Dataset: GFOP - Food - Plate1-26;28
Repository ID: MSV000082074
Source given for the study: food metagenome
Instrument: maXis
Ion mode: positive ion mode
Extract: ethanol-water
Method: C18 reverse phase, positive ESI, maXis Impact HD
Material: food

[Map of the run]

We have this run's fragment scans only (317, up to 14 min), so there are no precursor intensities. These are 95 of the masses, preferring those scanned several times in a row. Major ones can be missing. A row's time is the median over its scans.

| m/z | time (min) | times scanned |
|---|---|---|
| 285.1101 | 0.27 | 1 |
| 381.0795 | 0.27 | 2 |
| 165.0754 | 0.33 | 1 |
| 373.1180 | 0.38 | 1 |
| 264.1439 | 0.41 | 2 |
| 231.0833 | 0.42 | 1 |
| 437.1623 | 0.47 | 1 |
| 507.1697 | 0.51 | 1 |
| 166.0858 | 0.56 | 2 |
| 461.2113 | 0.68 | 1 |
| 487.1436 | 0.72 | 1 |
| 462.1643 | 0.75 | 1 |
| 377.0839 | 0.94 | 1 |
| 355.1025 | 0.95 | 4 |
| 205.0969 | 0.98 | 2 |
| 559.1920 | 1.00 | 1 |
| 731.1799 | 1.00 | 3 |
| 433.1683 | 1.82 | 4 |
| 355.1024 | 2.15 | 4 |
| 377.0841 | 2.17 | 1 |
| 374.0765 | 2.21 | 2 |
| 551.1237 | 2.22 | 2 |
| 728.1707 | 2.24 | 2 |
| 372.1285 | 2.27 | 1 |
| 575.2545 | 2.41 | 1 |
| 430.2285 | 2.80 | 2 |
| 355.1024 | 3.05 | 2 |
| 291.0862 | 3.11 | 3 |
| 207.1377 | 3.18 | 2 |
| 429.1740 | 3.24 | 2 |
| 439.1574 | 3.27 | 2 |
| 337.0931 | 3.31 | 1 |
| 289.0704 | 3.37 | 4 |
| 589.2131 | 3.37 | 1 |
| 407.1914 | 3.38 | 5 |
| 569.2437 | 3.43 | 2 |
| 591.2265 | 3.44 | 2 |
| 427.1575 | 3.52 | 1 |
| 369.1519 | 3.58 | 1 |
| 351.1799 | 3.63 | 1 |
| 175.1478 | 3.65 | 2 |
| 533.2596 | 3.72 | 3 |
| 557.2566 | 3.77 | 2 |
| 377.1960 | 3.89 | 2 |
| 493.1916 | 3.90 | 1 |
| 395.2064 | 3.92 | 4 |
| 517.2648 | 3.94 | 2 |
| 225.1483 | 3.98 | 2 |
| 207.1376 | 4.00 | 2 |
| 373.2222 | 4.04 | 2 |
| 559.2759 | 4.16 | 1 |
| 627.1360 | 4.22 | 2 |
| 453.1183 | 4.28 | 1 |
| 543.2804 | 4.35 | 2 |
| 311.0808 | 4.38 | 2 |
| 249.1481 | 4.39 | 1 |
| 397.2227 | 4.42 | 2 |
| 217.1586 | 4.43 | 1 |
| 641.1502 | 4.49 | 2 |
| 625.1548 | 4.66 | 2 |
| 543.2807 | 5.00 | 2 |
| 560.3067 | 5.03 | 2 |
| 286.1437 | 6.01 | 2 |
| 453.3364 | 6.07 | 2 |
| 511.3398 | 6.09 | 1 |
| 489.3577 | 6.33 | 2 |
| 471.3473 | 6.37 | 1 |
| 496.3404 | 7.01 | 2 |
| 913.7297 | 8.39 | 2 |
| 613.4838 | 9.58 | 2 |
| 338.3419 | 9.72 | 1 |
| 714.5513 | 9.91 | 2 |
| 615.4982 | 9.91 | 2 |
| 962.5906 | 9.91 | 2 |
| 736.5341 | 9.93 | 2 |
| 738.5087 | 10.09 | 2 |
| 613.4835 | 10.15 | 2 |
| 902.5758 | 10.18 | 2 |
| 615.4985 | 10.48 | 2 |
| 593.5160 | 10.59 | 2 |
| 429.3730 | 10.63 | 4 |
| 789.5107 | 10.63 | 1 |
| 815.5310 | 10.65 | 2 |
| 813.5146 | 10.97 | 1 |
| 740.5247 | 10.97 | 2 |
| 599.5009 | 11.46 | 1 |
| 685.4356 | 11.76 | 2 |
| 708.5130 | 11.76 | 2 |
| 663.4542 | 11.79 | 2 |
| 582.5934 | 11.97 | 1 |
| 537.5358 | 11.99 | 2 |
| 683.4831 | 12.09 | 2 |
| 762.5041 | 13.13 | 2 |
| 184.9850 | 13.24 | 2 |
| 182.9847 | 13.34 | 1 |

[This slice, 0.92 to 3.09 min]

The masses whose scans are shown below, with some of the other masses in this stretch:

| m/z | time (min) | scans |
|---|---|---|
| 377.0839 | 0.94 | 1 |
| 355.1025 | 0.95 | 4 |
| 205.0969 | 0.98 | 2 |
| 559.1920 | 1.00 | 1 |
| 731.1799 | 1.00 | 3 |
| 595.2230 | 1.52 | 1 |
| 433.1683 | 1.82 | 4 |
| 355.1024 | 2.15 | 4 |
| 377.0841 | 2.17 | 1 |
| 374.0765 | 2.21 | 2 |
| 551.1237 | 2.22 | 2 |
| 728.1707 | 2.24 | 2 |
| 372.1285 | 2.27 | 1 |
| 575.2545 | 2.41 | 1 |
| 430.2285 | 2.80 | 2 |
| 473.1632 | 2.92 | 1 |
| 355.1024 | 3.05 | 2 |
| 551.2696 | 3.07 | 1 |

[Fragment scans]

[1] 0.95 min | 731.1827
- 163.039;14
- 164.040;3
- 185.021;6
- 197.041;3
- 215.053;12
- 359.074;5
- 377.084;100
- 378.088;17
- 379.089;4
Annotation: Ion formula C32H36NaO18+; adduct and structure open.
Peak formulas, by exact mass: m/z 185.021 C9H6NaO3+; m/z 163.039 C9H7O3+

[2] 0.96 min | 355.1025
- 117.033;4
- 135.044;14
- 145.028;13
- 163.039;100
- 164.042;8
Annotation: Level 2: Chlorogenic Acid | C16H18O9 | [M+H]+ | O=C(C=Cc1ccc(O)c(O)c1)OC1CC(O)(C(=O)O)CC(O)C1O The spectrum does not separate it from Cryptochlorogenic acid (O=C(C=Cc1ccc(O)c(O)c1)OC1C(O)CC(O)(C(=O)O)CC1O). Belongs to Organooxygen compounds.
Peak formulas, by exact mass: m/z 163.039 C9H7O3+; m/z 145.028 C9H5O2+; m/z 135.044 C8H7O2+; m/z 117.033 C8H5O+

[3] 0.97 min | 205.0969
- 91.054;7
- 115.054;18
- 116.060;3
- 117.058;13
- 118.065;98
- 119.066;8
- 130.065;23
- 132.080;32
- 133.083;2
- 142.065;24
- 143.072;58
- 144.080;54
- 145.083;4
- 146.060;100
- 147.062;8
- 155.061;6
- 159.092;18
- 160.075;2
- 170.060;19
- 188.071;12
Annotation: [M+H]+, C11H12N2O2, NC(Cc1c[nH]c2ccccc12)C(=O)O, Tryptophan [level 2]. Class: Organoheterocyclic compounds / Indoles and derivatives.
Peak formulas, by exact mass: m/z 188.071 C11H10NO2+; m/z 170.060 C11H8NO+; m/z 159.092 C10H11N2+ tryptophan immonium; m/z 146.060 C9H8NO+; m/z 144.080 C10H10N+; m/z 143.072 C10H9N+•; m/z 142.065 C10H8N+; m/z 132.080 C9H10N+ from *Cc1c[nH]c2ccccc12; m/z 130.065 C9H8N+ indolylmethyl (quinolinium); m/z 118.065 C8H8N+ from *c1c[nH]c2ccccc12; m/z 117.058 C8H7N+•; m/z 115.054 C9H7+; m/z 91.054 C7H7+

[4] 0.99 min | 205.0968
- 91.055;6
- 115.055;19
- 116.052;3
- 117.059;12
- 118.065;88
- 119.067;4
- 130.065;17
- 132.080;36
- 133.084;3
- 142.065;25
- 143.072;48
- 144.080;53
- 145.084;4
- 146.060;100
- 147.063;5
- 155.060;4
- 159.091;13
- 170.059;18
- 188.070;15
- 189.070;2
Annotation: Level 2: Tryptophan | C11H12N2O2 | [M+H]+ | OC(=O)C(N)Cc1c[nH]c2ccccc12.
Peak formulas, by exact mass: m/z 188.070 C11H10NO2+; m/z 170.059 C11H8NO+; m/z 159.091 C10H11N2+ tryptophan immonium; m/z 146.060 C9H8NO+; m/z 144.080 C10H10N+; m/z 143.072 C10H9N+•; m/z 142.065 C10H8N+; m/z 132.080 C9H10N+ from *Cc1c[nH]c2ccccc12; m/z 130.065 C9H8N+ indolylmethyl (quinolinium); m/z 118.065 C8H8N+ from *c1c[nH]c2ccccc12; m/z 115.055 C9H7+

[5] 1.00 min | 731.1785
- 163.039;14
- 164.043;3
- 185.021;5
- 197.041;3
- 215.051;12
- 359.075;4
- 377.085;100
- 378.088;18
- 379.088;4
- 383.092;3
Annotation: Comes out with scan 2, and the two masses fit one molecule, C16H18O9, as [M+H]+ there and [2M+Na]+ here. The ion is then C32H36NaO18+.
Peak formulas, by exact mass: m/z 359.075 C18H15O8+; m/z 215.051 C7H12NaO6+; m/z 185.021 C9H6NaO3+; m/z 163.039 C9H7O3+

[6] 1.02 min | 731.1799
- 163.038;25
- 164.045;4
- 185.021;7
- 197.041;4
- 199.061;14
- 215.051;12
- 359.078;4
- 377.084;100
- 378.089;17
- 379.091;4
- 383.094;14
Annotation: Comes out with scan 2, and together they fit one molecule, C16H18O9, as [M+H]+ there and [2M+Na]+ here. The ion is then C32H36NaO18+.
Peak formulas, by exact mass: m/z 383.094 C15H20NaO10+; m/z 215.051 C7H12NaO6+; m/z 185.021 C9H6NaO3+; m/z 163.038 C9H7O3+

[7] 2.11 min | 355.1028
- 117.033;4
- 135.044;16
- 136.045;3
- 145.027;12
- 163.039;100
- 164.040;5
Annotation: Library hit: Chlorogenic Acid; C16H18O9; [M+H]+; O=C(C=Cc1ccc(O)c(O)c1)OC1CC(O)(C(=O)O)CC(O)C1O. Ambiguous: Cryptochlorogenic acid (O=C(C=Cc1ccc(O)c(O)c1)OC1C(O)CC(O)(C(=O)O)CC1O) fits too. (Organic oxygen compounds / Organooxygen compounds).
Peak formulas, by exact mass: m/z 163.039 C9H7O3+; m/z 145.027 C9H5O2+; m/z 135.044 C8H7O2+; m/z 117.033 C8H5O+

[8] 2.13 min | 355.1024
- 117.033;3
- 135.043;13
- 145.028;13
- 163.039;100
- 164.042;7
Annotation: C16H18O9, seen as [M+H]+. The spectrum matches Chlorogenic Acid, O=C(C=Cc1ccc(O)c(O)c1)OC1CC(O)(C(=O)O)CC(O)C1O (MSI level 2). Could also be Cryptochlorogenic acid (O=C(C=Cc1ccc(O)c(O)c1)OC1C(O)CC(O)(C(=O)O)CC1O).
Peak formulas, by exact mass: m/z 163.039 C9H7O3+; m/z 145.028 C9H5O2+; m/z 135.043 C8H7O2+; m/z 117.033 C8H5O+

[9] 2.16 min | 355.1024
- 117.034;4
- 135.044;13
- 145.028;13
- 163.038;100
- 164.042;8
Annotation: [M+H]+ of Chlorogenic Acid (C16H18O9); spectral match. O=C(C=Cc1ccc(O)c(O)c1)OC1CC(O)(C(=O)O)CC(O)C1O The spectrum does not separate it from Cryptochlorogenic acid (O=C(C=Cc1ccc(O)c(O)c1)OC1C(O)CC(O)(C(=O)O)CC1O). Compound class: Organooxygen compounds.
Peak formulas, by exact mass: m/z 163.038 C9H7O3+; m/z 145.028 C9H5O2+; m/z 135.044 C8H7O2+; m/z 117.034 C8H5O+

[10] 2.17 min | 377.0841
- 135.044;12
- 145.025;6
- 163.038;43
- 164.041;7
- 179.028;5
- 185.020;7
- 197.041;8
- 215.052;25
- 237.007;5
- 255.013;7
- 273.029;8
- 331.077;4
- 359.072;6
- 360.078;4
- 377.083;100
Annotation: Elutes with scan 7, and together they fit one molecule, C16H18O9, as [M+H]+ there and [M+Na]+ here. [M+Na]+ of C16H18O9. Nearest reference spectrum Chlorogenic Acid, O=C(C=Cc1ccc(O)c(O)c1)OC1CC(O)(C(=O)O)CC(O)C1O; the fit is partial, so an isomer is as likely. Alternative with the same formula: Cryptochlorogenic acid (O=C(C=Cc1ccc(O)c(O)c1)OC1C(O)CC(O)(C(=O)O)CC1O).
Peak formulas, by exact mass: m/z 377.083 C16H18NaO9+ precursor; m/z 215.052 C7H12NaO6+; m/z 197.041 C7H10NaO5+; m/z 185.020 C9H6NaO3+; m/z 163.038 C9H7O3+; m/z 135.044 C8H7O2+

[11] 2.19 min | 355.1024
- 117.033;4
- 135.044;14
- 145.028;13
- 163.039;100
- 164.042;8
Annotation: Level 2: Chlorogenic Acid | C16H18O9 | [M+H]+ | Oc1cc(C=CC(=O)OC2CC(O)(C(=O)O)CC(O)C2O)ccc1O Ambiguous: Cryptochlorogenic acid (O=C(C=Cc1ccc(O)c(O)c1)OC1C(O)CC(O)(C(=O)O)CC1O) fits too.
Peak formulas, by exact mass: m/z 163.039 C9H7O3+; m/z 145.028 C9H5O2+; m/z 135.044 C8H7O2+; m/z 117.033 C8H5O+

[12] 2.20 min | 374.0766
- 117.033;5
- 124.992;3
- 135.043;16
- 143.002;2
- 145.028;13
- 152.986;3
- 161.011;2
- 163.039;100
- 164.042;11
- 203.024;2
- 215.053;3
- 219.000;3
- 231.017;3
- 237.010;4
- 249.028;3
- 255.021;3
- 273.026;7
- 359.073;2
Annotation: No annotation.

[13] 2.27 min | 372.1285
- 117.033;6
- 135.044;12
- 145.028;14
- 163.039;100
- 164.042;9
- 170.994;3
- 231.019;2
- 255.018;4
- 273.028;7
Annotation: Likely formula C16H18O9 ([M+NH4]+, ion C16H22NO9+). Likely class: Cinnamic acids and derivatives.
Candidates for C16H18O9 [M+NH4]+, with the chance of each: Chlorogenic Acid, O=C(C=Cc1ccc(O)c(O)c1)OC1CC(O)(C(=O)O)CC(O)C1O, p=10%; none of these, p=90%
Peak formulas, by exact mass: m/z 163.039 C9H7O3+; m/z 145.028 C9H5O2+; m/z 135.044 C8H7O2+; m/z 117.033 C8H5O+

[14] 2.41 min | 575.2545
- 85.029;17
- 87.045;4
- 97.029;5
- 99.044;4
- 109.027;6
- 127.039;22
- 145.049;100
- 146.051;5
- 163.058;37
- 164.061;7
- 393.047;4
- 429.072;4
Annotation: Best ion formula, uncertain: C23H43O16+.
Peak formulas, by exact mass: m/z 145.049 C6H9O4+; m/z 127.039 C6H7O3+; m/z 97.029 C5H5O2+; m/z 85.029 C4H5O2+

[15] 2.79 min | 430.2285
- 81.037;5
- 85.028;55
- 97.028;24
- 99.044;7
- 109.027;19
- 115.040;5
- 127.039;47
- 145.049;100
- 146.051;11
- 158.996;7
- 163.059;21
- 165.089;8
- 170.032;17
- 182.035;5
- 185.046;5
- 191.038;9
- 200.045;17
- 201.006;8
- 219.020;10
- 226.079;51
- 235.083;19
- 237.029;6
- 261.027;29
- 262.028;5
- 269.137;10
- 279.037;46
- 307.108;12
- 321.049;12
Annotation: Likely formula C17H32O11 ([M+NH4]+, ion C17H36NO11+).
Candidates for C17H32O11 [M+NH4]+, with the chance of each: CCCC(C)OC1OC(COC2OC(CO)C(O)C(O)C2O)C(O)C(O)C1O, p=6%; CCCCCOC1OC(CO)C(OC2OC(CO)C(O)C(O)C2O)C(O)C1O, p=5%; none of these, p=89%
Peak formulas, by exact mass: m/z 269.137 C14H21O5+; m/z 235.083 C12H13NO4+•; m/z 145.049 C6H9O4+; m/z 127.039 C6H7O3+; m/z 109.027 C6H5O2+; m/z 99.044 C5H7O2+; m/z 97.028 C5H5O2+; m/z 85.028 C4H5O2+

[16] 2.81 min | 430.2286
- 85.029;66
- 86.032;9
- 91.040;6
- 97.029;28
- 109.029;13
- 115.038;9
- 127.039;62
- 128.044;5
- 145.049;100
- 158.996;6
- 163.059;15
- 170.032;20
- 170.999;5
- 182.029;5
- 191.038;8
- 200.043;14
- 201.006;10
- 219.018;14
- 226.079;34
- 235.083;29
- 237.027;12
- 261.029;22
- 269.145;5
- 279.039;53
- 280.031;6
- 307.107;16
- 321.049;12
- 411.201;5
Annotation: Ion formula C17H36NO11+; adduct and structure open.
Peak formulas, by exact mass: m/z 235.083 C12H13NO4+•; m/z 182.029 C4H8NO7+; m/z 163.059 C6H11O5+; m/z 145.049 C6H9O4+; m/z 127.039 C6H7O3+; m/z 115.038 C5H7O3+; m/z 109.029 C6H5O2+; m/z 97.029 C5H5O2+; m/z 85.029 C4H5O2+

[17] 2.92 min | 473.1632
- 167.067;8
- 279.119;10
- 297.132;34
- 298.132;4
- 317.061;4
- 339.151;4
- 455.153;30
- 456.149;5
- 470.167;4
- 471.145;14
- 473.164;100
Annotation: Best ion formula, uncertain: C19H30NaO12+.
Peak formulas, by exact mass: m/z 473.164 C19H30NaO12+ precursor; m/z 455.153 C19H28NaO11+; m/z 297.132 C15H21O6+; m/z 279.119 C13H20NaO5+; m/z 167.067 C7H12NaO3+

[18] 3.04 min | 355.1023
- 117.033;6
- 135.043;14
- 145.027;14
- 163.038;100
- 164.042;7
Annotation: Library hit: Chlorogenic Acid; C16H18O9; [M+H]+; Oc1cc(C=CC(=O)OC2CC(O)(C(=O)O)CC(O)C2O)ccc1O. Ambiguous: Cryptochlorogenic acid (O=C(C=Cc1ccc(O)c(O)c1)OC1C(O)CC(O)(C(=O)O)CC1O) fits too.
Peak formulas, by exact mass: m/z 163.038 C9H7O3+; m/z 145.027 C9H5O2+; m/z 135.043 C8H7O2+; m/z 117.033 C8H5O+

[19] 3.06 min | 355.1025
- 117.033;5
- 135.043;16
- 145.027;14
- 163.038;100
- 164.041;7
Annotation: [M+H]+, C16H18O9, O=C(C=Cc1ccc(O)c(O)c1)OC1CC(O)(C(=O)O)CC(O)C1O, Chlorogenic Acid [level 2] The isomer Cryptochlorogenic acid (O=C(C=Cc1ccc(O)c(O)c1)OC1C(O)CC(O)(C(=O)O)CC1O) fits about as well. (Organooxygen compounds).
Peak formulas, by exact mass: m/z 163.038 C9H7O3+; m/z 135.043 C8H7O2+; m/z 117.033 C8H5O+

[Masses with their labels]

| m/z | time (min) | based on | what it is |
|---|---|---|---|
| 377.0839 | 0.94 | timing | probably [M+Na]+ of the molecule that gives 355.1025 (putatively Chlorogenic Acid or an isomer) |
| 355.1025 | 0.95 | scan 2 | putatively Chlorogenic Acid or an isomer, C16H18O9 [M+H]+ |
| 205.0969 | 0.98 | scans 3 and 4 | putatively Tryptophan, C11H12N2O2 [M+H]+ |
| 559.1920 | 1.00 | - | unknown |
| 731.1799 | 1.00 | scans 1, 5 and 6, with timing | probably [2M+Na]+ of the molecule that gives 355.1025 (putatively Chlorogenic Acid or an isomer) |
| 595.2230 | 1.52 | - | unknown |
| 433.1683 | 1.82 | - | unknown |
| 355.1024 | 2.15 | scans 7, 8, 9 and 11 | putatively Chlorogenic Acid or an isomer, C16H18O9 [M+H]+ |
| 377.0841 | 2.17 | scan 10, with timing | probably [M+Na]+ of the molecule that gives 355.1024 (putatively Chlorogenic Acid or an isomer) |
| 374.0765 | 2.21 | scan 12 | unknown |
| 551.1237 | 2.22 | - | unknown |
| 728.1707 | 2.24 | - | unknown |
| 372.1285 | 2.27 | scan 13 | probably C16H18O9 [M+NH4]+ |
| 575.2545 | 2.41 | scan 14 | tentatively C23H43O16+ |
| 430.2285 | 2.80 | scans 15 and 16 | probably C17H32O11 [M+NH4]+ |
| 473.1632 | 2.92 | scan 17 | tentatively C19H30NaO12+ |
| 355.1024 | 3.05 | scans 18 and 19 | putatively Chlorogenic Acid or an isomer, C16H18O9 [M+H]+ |
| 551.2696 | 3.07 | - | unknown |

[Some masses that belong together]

- At 0.95 min, 3 masses probably come from one molecule, putatively Chlorogenic Acid or an isomer (C16H18O9): 355.1025 [M+H]+, 377.0839 [M+Na]+ and 731.1799 [2M+Na]+.
- At 2.15 min, 2 masses probably come from one molecule, putatively Chlorogenic Acid or an isomer (C16H18O9): 355.1024 [M+H]+ and 377.0841 [M+Na]+.